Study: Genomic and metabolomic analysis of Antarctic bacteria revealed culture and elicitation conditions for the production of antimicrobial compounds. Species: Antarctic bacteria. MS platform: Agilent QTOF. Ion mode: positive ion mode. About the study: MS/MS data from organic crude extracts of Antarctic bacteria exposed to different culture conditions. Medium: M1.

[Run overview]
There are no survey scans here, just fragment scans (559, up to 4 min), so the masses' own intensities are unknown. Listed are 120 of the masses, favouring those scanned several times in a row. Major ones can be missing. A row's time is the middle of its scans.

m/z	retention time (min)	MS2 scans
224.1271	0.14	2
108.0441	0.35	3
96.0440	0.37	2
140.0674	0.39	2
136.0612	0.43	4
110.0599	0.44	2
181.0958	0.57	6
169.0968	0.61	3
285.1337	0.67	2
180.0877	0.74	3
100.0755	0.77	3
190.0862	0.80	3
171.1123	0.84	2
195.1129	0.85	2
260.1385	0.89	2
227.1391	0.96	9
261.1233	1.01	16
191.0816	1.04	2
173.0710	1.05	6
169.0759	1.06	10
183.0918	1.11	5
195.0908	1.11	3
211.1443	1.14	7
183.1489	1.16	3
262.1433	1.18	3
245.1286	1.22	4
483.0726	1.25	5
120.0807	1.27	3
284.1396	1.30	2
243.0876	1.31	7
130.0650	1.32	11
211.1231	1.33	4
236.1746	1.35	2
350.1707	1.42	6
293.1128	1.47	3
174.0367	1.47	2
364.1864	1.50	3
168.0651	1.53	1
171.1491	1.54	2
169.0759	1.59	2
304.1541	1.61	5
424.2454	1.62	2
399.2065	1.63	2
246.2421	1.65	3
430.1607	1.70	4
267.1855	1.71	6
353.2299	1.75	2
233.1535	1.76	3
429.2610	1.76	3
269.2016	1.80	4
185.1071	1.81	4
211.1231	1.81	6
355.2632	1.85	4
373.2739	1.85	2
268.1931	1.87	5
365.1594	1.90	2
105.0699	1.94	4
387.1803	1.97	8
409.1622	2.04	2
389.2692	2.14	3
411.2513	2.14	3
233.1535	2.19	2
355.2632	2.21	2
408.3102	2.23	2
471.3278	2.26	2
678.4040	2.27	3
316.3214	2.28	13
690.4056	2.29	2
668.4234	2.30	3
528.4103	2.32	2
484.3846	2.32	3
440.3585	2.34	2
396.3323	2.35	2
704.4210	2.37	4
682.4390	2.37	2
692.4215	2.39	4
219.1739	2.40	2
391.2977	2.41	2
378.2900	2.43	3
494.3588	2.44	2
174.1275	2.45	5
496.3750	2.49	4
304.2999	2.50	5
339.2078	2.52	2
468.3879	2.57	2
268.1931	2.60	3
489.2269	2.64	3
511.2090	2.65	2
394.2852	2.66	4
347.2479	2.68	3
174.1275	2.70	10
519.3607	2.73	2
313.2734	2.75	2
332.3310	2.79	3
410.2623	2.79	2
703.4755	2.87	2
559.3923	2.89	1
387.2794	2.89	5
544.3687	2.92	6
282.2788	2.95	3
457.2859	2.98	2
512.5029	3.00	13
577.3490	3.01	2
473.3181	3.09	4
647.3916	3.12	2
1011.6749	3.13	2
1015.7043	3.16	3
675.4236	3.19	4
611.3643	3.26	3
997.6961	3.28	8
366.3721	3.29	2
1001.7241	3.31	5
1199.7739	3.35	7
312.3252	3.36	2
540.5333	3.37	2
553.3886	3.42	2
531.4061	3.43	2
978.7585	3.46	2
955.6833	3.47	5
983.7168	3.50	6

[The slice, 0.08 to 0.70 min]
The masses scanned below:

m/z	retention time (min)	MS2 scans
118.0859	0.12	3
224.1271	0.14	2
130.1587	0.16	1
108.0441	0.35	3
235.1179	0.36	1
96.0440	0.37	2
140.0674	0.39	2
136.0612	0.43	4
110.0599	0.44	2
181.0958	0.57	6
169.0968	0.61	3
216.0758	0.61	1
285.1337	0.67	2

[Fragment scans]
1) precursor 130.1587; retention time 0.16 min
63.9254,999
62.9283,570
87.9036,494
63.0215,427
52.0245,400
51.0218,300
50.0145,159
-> Ion formula probably C8H20N+. Much of the strong signal is not assigned to this ion.

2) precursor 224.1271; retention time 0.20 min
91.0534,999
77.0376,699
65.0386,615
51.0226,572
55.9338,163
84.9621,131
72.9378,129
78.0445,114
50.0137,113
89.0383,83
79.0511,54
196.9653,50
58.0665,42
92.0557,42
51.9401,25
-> The ion is C12H18NO3+. This scan alone may not settle the call.
Peak assignments:
91.0534 C7H7+
89.0383 C7H5+
77.0376 C6H5+
65.0386 C5H5+
58.0665 C3H8N+
51.0226 C4H3+

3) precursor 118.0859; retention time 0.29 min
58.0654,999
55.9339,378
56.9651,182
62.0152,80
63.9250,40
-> The ion is C5H12NO2+.
Peak assignments:
58.0654 C3H8N+

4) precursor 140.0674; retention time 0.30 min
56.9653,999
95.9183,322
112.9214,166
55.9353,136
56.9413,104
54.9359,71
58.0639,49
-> The ion is C5H11NNaO2+. This ion alone may not settle the call. Much of the strong signal is not assigned to this ion.

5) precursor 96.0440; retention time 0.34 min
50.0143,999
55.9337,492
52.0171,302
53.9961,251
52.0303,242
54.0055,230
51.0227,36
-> Ion C5H6NO+, likely [M+H]+ of C5H5NO; structure open.
Ranked candidates for C5H5NO [M+H]+:
43% 2-Pyridone, O=c1cccc[nH]1
17% pyran-4-imine, N=c1ccocc1
7% 3-hydroxypyridine, Oc1cccnc1
7% 4-Pyridinol, O=c1cc[nH]cc1
26% not listed
Peak assignments:
53.9961 C2NO+

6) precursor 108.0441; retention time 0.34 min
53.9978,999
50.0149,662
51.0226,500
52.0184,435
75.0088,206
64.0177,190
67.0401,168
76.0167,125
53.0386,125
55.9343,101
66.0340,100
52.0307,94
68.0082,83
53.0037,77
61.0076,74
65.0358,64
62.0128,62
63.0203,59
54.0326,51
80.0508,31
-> The ion is C6H6NO+.
Peak assignments:
66.0340 C4H4N+
64.0177 C4H2N+
54.0326 C3H4N+
53.9978 C2NO+
53.0386 C4H5+
52.0184 C3H2N+
51.0226 C4H3+

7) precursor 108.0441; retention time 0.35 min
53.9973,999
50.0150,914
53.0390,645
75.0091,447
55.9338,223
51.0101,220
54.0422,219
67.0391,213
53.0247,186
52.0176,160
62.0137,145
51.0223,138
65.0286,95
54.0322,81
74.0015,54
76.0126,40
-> The ion is C6H6NO+.
Peak assignments:
54.0322 C3H4N+
53.9973 C2NO+
53.0390 C4H5+
51.0223 C4H3+

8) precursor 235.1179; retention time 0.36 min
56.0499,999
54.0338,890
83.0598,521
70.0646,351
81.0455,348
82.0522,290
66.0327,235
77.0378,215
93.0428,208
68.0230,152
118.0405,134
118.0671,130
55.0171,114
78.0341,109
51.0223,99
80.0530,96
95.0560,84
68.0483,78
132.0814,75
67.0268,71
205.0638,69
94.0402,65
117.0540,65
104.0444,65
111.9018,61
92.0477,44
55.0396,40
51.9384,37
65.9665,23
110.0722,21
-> [M+H]+ of C11H14N4O2; a weak lead is Cyclo(his-pro), O=C1C(Cc2cnc[nH]2)N=C(O)C2CCCN12 or something close to it. Class: Carboxylic acids and derivatives.
Ranked candidates for C11H14N4O2 [M+H]+:
34% Cyclo(his-pro), O=C1C(Cc2cnc[nH]2)N=C(O)C2CCCN12
66% not listed
Peak assignments:
132.0814 C9H10N+
118.0405 C6H4N3+
94.0402 C4H4N3+
93.0428 C5H5N2+
92.0477 C6H6N+
83.0598 C4H7N2+
81.0455 C4H5N2+
78.0341 C5H4N+
77.0378 C6H5+
70.0646 C4H8N+
68.0483 C4H6N+
66.0327 C4H4N+
56.0499 C3H6N+
55.0171 C3H3O+
54.0338 C3H4N+
51.0223 C4H3+

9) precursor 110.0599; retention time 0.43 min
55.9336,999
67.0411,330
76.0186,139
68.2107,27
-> Ion C6H8NO+, likely [M+H]+ of C6H7NO; structure open. Much of the strong signal is not assigned to this ion.

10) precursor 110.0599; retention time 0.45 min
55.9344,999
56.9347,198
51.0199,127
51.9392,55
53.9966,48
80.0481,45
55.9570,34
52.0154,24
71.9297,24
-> The ion is C6H8NO+. This scan alone may not settle the call. Much of the strong signal is not assigned to this ion.

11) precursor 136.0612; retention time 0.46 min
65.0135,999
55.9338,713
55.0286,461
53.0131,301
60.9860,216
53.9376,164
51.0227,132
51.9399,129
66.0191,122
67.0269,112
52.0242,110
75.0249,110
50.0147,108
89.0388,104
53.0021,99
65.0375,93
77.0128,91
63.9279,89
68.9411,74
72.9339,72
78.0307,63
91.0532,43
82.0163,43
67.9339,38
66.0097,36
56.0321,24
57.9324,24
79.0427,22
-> The ion is C5H6N5+. This scan alone may not settle the call.
Peak assignments:
77.0128 C4HN2+
65.0135 C3HN2+
55.0286 C2H3N2+
53.0131 C2HN2+

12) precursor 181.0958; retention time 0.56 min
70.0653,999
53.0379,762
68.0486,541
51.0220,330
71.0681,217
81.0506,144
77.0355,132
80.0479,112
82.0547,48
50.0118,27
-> The ion is C9H13N2O2+.
Peak assignments:
80.0479 C5H6N+
70.0653 C4H8N+
68.0486 C4H6N+
53.0379 C4H5+
51.0220 C4H3+

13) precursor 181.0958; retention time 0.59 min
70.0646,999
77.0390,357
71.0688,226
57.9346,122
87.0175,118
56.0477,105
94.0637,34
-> The ion is C9H13N2O2+.
Peak assignments:
87.0175 C2H3N2O2+
77.0390 C6H5+
70.0646 C4H8N+
56.0477 C3H6N+

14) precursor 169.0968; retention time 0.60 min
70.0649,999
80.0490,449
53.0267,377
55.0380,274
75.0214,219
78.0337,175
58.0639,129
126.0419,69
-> Ion C8H13N2O2+, likely [M+H]+ of C8H12N2O2; structure open.
Ranked candidates for C8H12N2O2 [M+H]+:
15% Cyclo(-Ala-Pro), CC1N=C(O)C2CCCN2C1=O
3% 4-hydroxy-5-methyl-2-propyl-1H-pyrimidin-6-one, CCCc1nc(O)c(C)c(=O)[nH]1
82% not listed
Peak assignments:
80.0490 C5H6N+
78.0337 C5H4N+
70.0649 C4H8N+
58.0639 C3H8N+

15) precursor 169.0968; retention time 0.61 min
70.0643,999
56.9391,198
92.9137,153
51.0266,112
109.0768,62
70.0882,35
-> Ion C8H13N2O2+, likely [M+H]+ of C8H12N2O2; structure open.
Ranked candidates for C8H14N2O3 [M+H-H2O]+:
18% Alanyl-proline, CC(N)C(=O)N1CCCC1C(=O)O
82% not listed
Peak assignments:
109.0768 C6H9N2+
70.0643 C4H8N+

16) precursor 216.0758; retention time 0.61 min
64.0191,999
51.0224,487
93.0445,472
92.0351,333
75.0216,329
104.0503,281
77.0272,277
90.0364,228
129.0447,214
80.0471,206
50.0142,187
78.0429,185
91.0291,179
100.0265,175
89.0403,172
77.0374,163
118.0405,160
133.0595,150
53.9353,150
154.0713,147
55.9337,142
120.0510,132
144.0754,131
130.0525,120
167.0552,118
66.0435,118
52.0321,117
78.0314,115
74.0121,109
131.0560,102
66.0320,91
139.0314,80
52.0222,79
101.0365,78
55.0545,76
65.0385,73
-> Ion formula probably C11H10N3O2+.
Ranked candidates for C11H9N3O2 [M+H]+:
10% Pirquinozol, O=c1[nH]c2ccccc2c2cc(CO)nn12
5% N-[(E)-furan-2-ylmethylideneamino]pyridine-4-carboxamide, O=C(NN=Cc1ccco1)c1ccncc1
85% not listed
Peak assignments:
129.0447 C8H5N2+
118.0405 C6H4N3+
104.0503 C7H6N+
93.0445 C5H5N2+
91.0291 C5H3N2+
77.0374 C6H5+
66.0320 C4H4N+
65.0385 C5H5+
64.0191 C4H2N+
51.0224 C4H3+

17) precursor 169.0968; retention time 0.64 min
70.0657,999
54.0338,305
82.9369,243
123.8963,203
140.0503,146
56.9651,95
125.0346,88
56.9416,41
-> Ion formula probably C8H13N2O2+.
Peak assignments:
125.0346 C5H5N2O2+
70.0657 C4H8N+
54.0338 C3H4N+

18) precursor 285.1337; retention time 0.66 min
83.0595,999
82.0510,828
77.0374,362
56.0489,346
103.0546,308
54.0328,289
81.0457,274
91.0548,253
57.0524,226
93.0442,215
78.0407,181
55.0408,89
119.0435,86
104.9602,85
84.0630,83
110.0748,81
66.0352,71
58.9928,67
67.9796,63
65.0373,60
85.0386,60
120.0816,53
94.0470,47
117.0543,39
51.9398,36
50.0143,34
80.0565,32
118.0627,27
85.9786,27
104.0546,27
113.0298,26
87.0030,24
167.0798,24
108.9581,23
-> Ranked ion formulas (unconfirmed): C15H17N4O2+ 0.52. The first would be C15H16N4O2 as [M+H]+. Under C15H17N4O2+: fragment formulas: 120.0816 C8H10N+, 103.0546 C8H7+, 93.0442 C5H5N2+, 91.0548 C7H7+, 85.0386 C3H5N2O+, 83.0595 C4H7N2+, 81.0457 C4H5N2+, 77.0374 C6H5+, 66.0352 C4H4N+, 65.0373 C5H5+, 56.0489 C3H6N+, 54.0328 C3H4N+. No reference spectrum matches.

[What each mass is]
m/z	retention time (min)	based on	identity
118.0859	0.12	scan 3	C5H12NO2+
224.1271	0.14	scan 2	probably C12H18NO3+
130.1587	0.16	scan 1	tentatively C8H20N+ (the spectrum may be mixed)
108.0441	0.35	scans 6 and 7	C6H6NO+
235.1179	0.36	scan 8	tentatively Cyclo(his-pro) or an isomer, C11H14N4O2 [M+H]+
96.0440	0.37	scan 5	probably C5H5NO [M+H]+
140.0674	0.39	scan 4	probably C5H11NNaO2+ (the spectrum may be mixed)
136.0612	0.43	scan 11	probably C5H6N5+
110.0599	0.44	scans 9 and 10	probably C6H7NO [M+H]+ (the spectrum may be mixed)
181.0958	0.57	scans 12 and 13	C9H13N2O2+
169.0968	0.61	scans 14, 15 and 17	probably C8H12N2O2 [M+H]+
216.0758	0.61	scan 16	tentatively C11H10N3O2+
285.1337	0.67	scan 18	unknown